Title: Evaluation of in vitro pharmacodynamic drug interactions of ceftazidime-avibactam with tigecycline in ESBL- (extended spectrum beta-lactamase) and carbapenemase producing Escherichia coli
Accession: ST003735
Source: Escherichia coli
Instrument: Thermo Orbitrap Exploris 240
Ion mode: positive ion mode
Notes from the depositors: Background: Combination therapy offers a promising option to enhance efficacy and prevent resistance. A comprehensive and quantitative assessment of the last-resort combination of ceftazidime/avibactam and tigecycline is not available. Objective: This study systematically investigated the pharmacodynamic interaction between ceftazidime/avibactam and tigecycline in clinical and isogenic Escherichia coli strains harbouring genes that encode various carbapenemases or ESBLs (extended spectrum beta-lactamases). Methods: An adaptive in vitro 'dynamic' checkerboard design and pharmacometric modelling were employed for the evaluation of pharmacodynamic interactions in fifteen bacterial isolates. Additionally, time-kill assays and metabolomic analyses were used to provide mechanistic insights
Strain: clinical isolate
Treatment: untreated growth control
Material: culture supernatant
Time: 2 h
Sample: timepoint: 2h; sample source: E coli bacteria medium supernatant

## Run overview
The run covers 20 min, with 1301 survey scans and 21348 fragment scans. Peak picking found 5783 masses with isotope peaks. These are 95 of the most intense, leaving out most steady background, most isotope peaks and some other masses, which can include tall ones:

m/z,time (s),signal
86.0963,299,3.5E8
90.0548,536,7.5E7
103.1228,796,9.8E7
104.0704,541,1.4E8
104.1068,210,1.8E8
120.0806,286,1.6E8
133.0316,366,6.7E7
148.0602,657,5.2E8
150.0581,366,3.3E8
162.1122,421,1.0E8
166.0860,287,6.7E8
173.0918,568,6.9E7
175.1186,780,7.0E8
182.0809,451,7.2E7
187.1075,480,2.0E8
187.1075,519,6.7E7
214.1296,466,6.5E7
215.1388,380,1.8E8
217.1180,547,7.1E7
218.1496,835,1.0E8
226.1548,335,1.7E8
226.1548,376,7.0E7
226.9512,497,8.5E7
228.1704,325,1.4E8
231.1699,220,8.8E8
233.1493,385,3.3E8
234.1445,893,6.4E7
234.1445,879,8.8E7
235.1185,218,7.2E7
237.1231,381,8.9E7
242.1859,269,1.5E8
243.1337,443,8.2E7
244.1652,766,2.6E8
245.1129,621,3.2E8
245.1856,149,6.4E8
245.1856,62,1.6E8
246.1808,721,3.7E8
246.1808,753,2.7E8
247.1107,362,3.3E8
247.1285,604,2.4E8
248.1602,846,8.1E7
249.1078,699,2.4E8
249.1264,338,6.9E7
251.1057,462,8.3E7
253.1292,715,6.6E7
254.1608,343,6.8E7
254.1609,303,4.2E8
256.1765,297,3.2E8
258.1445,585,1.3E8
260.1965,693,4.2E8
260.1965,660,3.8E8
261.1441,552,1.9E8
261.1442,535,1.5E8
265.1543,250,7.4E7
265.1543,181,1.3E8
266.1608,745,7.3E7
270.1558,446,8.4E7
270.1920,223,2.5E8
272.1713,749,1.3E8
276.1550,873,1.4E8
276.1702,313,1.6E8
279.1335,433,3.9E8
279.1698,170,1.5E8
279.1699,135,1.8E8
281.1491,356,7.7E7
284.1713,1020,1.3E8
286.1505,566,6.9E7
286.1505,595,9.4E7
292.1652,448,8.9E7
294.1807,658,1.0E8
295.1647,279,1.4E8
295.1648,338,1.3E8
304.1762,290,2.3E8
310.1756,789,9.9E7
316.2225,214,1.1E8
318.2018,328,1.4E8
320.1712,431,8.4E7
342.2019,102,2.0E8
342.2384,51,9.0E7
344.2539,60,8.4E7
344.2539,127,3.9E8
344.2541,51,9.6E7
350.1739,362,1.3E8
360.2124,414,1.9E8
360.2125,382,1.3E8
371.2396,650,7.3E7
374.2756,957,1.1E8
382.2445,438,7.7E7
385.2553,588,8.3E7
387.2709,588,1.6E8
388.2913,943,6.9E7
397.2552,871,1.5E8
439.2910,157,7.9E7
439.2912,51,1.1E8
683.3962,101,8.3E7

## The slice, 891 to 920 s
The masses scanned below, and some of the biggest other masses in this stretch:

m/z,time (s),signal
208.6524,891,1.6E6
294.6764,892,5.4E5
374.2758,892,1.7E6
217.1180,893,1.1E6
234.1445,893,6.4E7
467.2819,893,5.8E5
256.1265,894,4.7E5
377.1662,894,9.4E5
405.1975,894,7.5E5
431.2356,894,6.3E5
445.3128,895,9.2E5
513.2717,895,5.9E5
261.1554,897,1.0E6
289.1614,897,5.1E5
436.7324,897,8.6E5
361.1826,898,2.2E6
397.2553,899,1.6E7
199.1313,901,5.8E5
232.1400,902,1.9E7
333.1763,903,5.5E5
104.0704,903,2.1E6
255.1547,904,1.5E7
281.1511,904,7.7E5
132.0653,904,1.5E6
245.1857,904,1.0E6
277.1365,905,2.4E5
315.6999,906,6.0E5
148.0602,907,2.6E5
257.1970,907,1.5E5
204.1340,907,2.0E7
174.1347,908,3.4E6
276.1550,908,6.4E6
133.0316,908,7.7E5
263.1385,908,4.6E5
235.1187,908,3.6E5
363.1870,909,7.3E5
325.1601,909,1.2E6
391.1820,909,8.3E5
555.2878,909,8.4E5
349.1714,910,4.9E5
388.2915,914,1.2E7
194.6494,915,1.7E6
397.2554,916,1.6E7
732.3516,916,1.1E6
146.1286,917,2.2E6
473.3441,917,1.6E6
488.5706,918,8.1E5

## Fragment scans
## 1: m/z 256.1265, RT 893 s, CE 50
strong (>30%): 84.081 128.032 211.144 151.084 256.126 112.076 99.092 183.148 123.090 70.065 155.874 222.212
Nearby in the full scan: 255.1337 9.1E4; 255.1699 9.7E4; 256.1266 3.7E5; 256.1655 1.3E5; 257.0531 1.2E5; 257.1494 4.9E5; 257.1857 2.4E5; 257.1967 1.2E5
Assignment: C9H19N3NaO4+; most likely C9H19N3O4 as [M+Na]+. No structure assigned. Another ion of the same compound would help confirm this. (p = 0.93).
Annotated peaks: 70.065: C4H8N+; 84.081: C5H10N+; 99.092: C5H11N2+; 112.076: C6H10NO+; 123.090: C5H12N2Na+; 128.032: C3H7NNaO3+; 151.084: C6H12N2NaO+; 256.126: C9H19N3NaO4+ (precursor)

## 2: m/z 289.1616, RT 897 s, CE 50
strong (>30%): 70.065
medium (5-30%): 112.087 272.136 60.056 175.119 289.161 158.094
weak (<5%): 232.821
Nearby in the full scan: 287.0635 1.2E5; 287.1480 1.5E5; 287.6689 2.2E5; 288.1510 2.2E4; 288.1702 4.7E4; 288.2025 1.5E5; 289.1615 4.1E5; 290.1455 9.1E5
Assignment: C10H21N6O4+; most likely C10H20N6O4 as [M+H]+. No structure assigned. (p = 0.99).
Annotated peaks: 70.065: C4H8N+; 112.087: C5H10N3+; 175.119: C6H15N4O2+; 272.136: C10H18N5O4+; 289.161: C10H21N6O4+ (precursor)

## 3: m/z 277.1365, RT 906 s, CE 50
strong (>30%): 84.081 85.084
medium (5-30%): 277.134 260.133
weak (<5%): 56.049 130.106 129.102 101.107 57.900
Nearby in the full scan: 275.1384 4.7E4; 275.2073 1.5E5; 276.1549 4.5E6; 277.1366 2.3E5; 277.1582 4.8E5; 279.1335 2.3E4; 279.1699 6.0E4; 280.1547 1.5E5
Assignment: C9H22N2NaO6+; most likely C9H22N2O6 as [M+Na]+. No structure assigned. Another ion of the same compound would help confirm this. (p = 0.91).
Annotated peaks: 56.049: C3H6N+; 84.081: C5H10N+; 277.134: C9H22N2NaO6+ (precursor)

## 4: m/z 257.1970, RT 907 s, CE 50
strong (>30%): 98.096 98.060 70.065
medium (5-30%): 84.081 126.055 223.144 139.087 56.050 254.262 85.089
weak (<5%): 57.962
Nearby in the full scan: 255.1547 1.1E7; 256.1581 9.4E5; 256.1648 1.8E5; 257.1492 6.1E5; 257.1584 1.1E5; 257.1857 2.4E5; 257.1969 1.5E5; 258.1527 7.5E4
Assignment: The ion is C12H25N4O2+. (p = 0.93). Class: Carboxylic acids and derivatives.
Annotated peaks: 56.050: C3H6N+; 70.065: C4H8N+; 84.081: C5H10N+; 98.060: C5H8NO+; 98.096: C6H12N+; 126.055: C6H8NO2+; 139.087: C7H11N2O+

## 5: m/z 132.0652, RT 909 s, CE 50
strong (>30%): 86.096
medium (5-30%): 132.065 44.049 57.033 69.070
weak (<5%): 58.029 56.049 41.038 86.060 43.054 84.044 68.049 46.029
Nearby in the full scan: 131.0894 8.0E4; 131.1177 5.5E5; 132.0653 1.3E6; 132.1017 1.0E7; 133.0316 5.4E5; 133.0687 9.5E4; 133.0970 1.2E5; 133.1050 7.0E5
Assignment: The ion is C5H10NO3+. Much of the strong signal is not assigned to this ion. The spectrum may be mixed.

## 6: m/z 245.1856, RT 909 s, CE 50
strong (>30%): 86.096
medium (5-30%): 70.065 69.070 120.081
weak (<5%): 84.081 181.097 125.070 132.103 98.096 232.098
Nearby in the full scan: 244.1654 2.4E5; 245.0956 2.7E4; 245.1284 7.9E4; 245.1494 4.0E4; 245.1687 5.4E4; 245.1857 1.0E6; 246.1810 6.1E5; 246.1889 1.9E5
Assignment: Tentatively H-Leu-Ile-OH, CCC(C)C(NC(=O)C(N)CC(C)C)C(=O)O or a related isomer (C12H24N2O3, [M+H]+). (p = 0.57).
Annotated peaks: 69.070: C5H9+; 70.065: C4H8N+; 84.081: C5H10N+; 86.096: C5H12N+; 120.081: C8H10N+

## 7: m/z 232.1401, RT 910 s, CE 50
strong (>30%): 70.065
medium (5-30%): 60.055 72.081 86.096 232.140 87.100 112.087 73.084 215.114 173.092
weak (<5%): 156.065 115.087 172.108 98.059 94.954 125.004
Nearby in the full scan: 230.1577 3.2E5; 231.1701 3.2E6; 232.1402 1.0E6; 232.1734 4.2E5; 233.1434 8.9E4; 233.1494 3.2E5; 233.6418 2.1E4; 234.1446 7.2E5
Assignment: Tentatively Arginylglycine, N=C(N)NCCCC(N)C(=O)NCC(=O)O or a related isomer (C8H17N5O3, [M+H]+). (p = 0.63).
Annotated peaks: 70.065: C4H8N+; 72.081: C4H10N+; 86.096: C5H12N+; 112.087: C5H10N3+; 115.087: C5H11N2O+; 173.092: C7H13N2O3+; 215.114: C8H15N4O3+; 232.140: C8H18N5O3+ (precursor)

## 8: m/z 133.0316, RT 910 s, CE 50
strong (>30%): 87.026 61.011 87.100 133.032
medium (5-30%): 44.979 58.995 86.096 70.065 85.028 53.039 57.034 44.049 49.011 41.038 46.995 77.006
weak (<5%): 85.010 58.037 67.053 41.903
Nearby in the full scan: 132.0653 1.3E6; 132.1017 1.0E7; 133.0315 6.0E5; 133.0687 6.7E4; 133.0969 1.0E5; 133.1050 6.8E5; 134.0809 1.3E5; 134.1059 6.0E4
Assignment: Precursor loses CH2O2 to 87.026. By mass alone: 85.028 C4H5O2+, 57.034 C3H5O+, 53.039 C4H5+, 41.038 C3H5+. No confident formula. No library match. The spectrum may be mixed.

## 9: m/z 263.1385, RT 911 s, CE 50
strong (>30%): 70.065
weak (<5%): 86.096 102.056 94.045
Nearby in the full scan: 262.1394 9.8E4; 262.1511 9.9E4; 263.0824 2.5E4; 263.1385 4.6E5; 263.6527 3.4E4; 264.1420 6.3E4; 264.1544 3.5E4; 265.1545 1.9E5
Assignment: Tentative composition C14H19N2O3+. (p = 0.73).
Annotated peaks: 70.065: C4H8N+; 86.096: C5H12N+

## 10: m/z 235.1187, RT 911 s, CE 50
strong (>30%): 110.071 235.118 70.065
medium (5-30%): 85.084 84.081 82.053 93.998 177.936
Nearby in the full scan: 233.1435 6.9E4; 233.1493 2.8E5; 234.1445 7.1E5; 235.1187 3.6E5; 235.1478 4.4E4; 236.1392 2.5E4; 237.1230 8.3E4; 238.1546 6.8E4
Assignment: [M+H]+ of C11H14N4O2, probably Cyclo(his-pro), O=C1C(Cc2cnc[nH]2)N=C(O)C2CCCN12. (p = 0.88).
Ranked candidates for C11H14N4O2 [M+H]+: Cyclo(his-pro), O=C1C(Cc2cnc[nH]2)N=C(O)C2CCCN12 88%; other 12%
Annotated peaks: 70.065: C4H8N+ pyrrolinium (proline/pyrrolidine immonium); 84.081: C5H10N+; 110.071: C5H8N3+ histidine immonium; 235.118: C11H15N4O2+ (precursor)

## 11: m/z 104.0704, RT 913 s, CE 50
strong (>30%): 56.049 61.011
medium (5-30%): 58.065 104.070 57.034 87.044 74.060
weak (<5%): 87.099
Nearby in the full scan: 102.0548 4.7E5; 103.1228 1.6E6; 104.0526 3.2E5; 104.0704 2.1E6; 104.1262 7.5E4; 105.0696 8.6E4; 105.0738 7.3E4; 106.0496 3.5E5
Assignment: C4H10NO2+; most likely C4H9NO2 as [M+H]+. No structure assigned. (p = 0.86).
Ranked candidates for C4H9NO2 [M+H]+: (3-aminooxetan-3-yl)methanol, NC1(CO)COC1 11%; other 89%
Annotated peaks: 56.049: C3H6N+; 57.034: C3H5O+; 58.065: C3H8N+; 74.060: C3H8NO+; 87.044: C4H7O2+; 104.070: C4H10NO2+ (precursor)

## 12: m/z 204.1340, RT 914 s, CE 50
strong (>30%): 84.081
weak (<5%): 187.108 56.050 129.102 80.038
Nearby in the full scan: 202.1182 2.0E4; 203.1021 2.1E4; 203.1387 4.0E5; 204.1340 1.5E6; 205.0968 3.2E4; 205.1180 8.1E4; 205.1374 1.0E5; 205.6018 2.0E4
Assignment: Tentatively lysylglycine, NCCCCC(N)C(=O)NCC(=O)O or a related isomer (C8H17N3O3, [M+H]+). (p = 0.67). Class: Carboxylic acids and derivatives.
Annotated peaks: 84.081: C5H10N+

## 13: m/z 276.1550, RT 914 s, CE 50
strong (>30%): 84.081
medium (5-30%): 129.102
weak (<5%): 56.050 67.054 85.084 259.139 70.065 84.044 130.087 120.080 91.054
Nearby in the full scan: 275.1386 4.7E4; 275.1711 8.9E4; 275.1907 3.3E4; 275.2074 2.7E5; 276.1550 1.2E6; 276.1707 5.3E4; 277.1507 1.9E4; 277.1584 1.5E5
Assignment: Tentatively lysylglutamic acid, NCCCCC(N)C(=O)NC(CCC(=O)O)C(=O)O or a related isomer (C11H21N3O5, [M+H]+). (p = 0.53).
Annotated peaks: 84.081: C5H10N+; 129.102: C6H13N2O+

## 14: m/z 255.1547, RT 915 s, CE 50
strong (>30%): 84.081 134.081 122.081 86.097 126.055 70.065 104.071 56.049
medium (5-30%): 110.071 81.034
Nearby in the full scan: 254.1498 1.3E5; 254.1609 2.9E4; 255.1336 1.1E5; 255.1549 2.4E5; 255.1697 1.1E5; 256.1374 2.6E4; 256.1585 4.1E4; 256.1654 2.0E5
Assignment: Appears at about the same time as scan 3, and together they fit one molecule, C9H22N2O6, as [M+Na]+ there and [M+H]+ here. The ion is then C9H23N2O6+.
Ranked candidates for C9H22N2O6 [M+H]+: OCC(CO)(CO)NCNC(CO)(CO)CO (in silico) 14%; OCC(CO)N(CO)CN(CO)C(CO)CO (in silico) 4%; other 82%
Annotated peaks: 56.049: C3H6N+; 70.065: C4H8N+; 81.034: C5H5O+; 84.081: C5H10N+; 86.097: C5H12N+; 104.071: C4H10NO2+; 122.081: C4H12NO3+; 126.055: C6H8NO2+; 134.081: C5H12NO3+

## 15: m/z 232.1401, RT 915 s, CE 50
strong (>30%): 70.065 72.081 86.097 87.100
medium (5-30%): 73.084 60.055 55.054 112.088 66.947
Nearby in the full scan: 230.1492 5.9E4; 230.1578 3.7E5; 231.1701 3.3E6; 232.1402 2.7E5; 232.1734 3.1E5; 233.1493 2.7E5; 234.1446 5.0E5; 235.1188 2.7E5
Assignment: Tentatively Arginylglycine, N=C(N)NCCCC(N)C(=O)NCC(=O)O or a related isomer (C8H17N5O3, [M+H]+). (p = 0.58) Class: Carboxylic acids and derivatives. The spectrum may be mixed.
Annotated peaks: 55.054: C4H7+; 70.065: C4H8N+; 72.081: C4H10N+; 86.097: C5H12N+

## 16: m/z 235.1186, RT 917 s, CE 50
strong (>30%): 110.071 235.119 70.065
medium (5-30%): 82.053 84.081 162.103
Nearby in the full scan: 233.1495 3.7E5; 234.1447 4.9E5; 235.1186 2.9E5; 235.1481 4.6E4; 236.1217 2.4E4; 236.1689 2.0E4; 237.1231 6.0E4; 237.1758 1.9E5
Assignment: [M+H]+ of C11H14N4O2, probably Cyclo(his-pro), O=C1C(Cc2cnc[nH]2)N=C(O)C2CCCN12. (p = 0.85).
Ranked candidates for C11H14N4O2 [M+H]+: Cyclo(his-pro), O=C1C(Cc2cnc[nH]2)N=C(O)C2CCCN12 85%; other 15%
Annotated peaks: 70.065: C4H8N+ pyrrolinium (proline/pyrrolidine immonium); 84.081: C5H10N+; 110.071: C5H8N3+ histidine immonium; 162.103: C9H12N3+; 235.119: C11H15N4O2+ (precursor)

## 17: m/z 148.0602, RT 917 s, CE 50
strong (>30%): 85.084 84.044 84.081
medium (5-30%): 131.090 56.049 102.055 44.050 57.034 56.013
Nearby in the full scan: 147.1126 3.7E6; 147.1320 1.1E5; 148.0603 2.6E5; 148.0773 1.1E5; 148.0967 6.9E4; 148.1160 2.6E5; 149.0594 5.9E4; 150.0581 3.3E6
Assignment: The ion is C5H10NO4+. Possibly formed in the source. The spectrum may be mixed.

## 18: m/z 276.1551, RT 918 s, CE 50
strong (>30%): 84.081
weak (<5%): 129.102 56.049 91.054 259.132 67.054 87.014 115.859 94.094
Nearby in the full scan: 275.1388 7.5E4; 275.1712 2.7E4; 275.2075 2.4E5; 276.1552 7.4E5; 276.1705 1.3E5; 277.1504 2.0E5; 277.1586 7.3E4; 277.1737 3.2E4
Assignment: Tentatively lysylglutamic acid, NCCCCC(N)C(=O)NC(CCC(=O)O)C(=O)O or a related isomer (C11H21N3O5, [M+H]+). (p = 0.53).
Annotated peaks: 84.081: C5H10N+; 129.102: C6H13N2O+

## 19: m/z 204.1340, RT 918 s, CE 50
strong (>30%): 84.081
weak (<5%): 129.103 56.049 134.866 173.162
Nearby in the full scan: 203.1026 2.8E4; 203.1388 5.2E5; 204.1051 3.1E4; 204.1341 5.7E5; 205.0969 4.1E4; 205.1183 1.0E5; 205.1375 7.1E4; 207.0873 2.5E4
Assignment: Tentatively lysylglycine, NCCCCC(N)C(=O)NCC(=O)O or a related isomer (C8H17N3O3, [M+H]+). (p = 0.67).
Annotated peaks: 56.049: C3H6N+; 84.081: C5H10N+; 129.103: C6H13N2O+

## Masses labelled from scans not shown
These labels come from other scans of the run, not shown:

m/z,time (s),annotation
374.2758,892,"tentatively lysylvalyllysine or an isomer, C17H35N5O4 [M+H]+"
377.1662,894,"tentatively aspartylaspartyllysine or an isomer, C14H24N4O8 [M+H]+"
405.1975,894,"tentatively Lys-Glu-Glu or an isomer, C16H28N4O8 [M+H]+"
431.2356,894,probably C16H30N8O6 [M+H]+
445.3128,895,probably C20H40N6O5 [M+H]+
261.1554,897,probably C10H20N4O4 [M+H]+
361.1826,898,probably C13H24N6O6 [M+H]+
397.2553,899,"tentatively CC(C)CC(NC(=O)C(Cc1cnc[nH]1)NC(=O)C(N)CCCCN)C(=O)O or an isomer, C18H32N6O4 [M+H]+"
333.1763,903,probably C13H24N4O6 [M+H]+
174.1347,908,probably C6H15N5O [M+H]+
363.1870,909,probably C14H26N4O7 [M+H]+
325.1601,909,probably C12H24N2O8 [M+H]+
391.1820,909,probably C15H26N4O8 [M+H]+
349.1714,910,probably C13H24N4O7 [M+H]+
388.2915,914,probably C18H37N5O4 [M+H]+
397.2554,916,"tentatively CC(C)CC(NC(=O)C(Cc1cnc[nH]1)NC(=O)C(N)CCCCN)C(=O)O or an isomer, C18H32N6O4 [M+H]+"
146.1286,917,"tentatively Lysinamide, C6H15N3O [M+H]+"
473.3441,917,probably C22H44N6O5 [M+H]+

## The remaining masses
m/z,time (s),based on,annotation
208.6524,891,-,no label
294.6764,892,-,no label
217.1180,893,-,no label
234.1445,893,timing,probably [M+H]+ of the molecule that gives 256.1265 (C9H19N3O4)
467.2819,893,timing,probably [2M+H]+ of the molecule that gives 256.1265 (C9H19N3O4)
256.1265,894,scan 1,probably C9H19N3O4 [M+Na]+
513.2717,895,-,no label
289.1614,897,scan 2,probably C10H20N6O4 [M+H]+
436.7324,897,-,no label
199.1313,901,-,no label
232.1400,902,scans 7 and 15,"tentatively Arginylglycine or an isomer, C8H17N5O3 [M+H]+"
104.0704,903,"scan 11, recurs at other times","probably C4H9NO2 [M+H]+ (perhaps background, or a peak's tail)"
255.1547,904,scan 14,probably C9H22N2O6 [M+H]+
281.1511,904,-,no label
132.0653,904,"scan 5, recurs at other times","probably C5H10NO3+ (the spectrum may be mixed) (perhaps background, or a peak's tail)"
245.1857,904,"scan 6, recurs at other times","tentatively H-Leu-Ile-OH or an isomer, C12H24N2O3 [M+H]+ (perhaps background, or a peak's tail)"
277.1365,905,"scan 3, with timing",probably [M+Na]+ of the molecule that gives 255.1547 (C9H22N2O6)
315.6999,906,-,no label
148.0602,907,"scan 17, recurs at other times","probably C5H10NO4+ (the spectrum may be mixed) (perhaps background, or a peak's tail)"
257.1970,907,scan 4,C12H25N4O2+
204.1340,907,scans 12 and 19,"tentatively lysylglycine or an isomer, C8H17N3O3 [M+H]+"
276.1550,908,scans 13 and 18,"tentatively lysylglutamic acid or an isomer, C11H21N3O5 [M+H]+"
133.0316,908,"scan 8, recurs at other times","no label (perhaps background, or a peak's tail)"
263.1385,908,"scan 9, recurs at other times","tentatively C14H19N2O3+ (perhaps background, or a peak's tail)"
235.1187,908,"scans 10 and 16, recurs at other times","likely Cyclo(his-pro), C11H14N4O2 [M+H]+ (perhaps background, or a peak's tail)"
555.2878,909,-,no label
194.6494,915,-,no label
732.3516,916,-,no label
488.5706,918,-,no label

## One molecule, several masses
- At 894 s, 3 masses probably come from one molecule, C9H19N3O4: 256.1265 [M+Na]+, 234.1445 [M+H]+ and 467.2819 [2M+H]+.
- At 904 s, 2 masses probably come from one molecule, C9H22N2O6: 255.1547 [M+H]+ and 277.1365 [M+Na]+.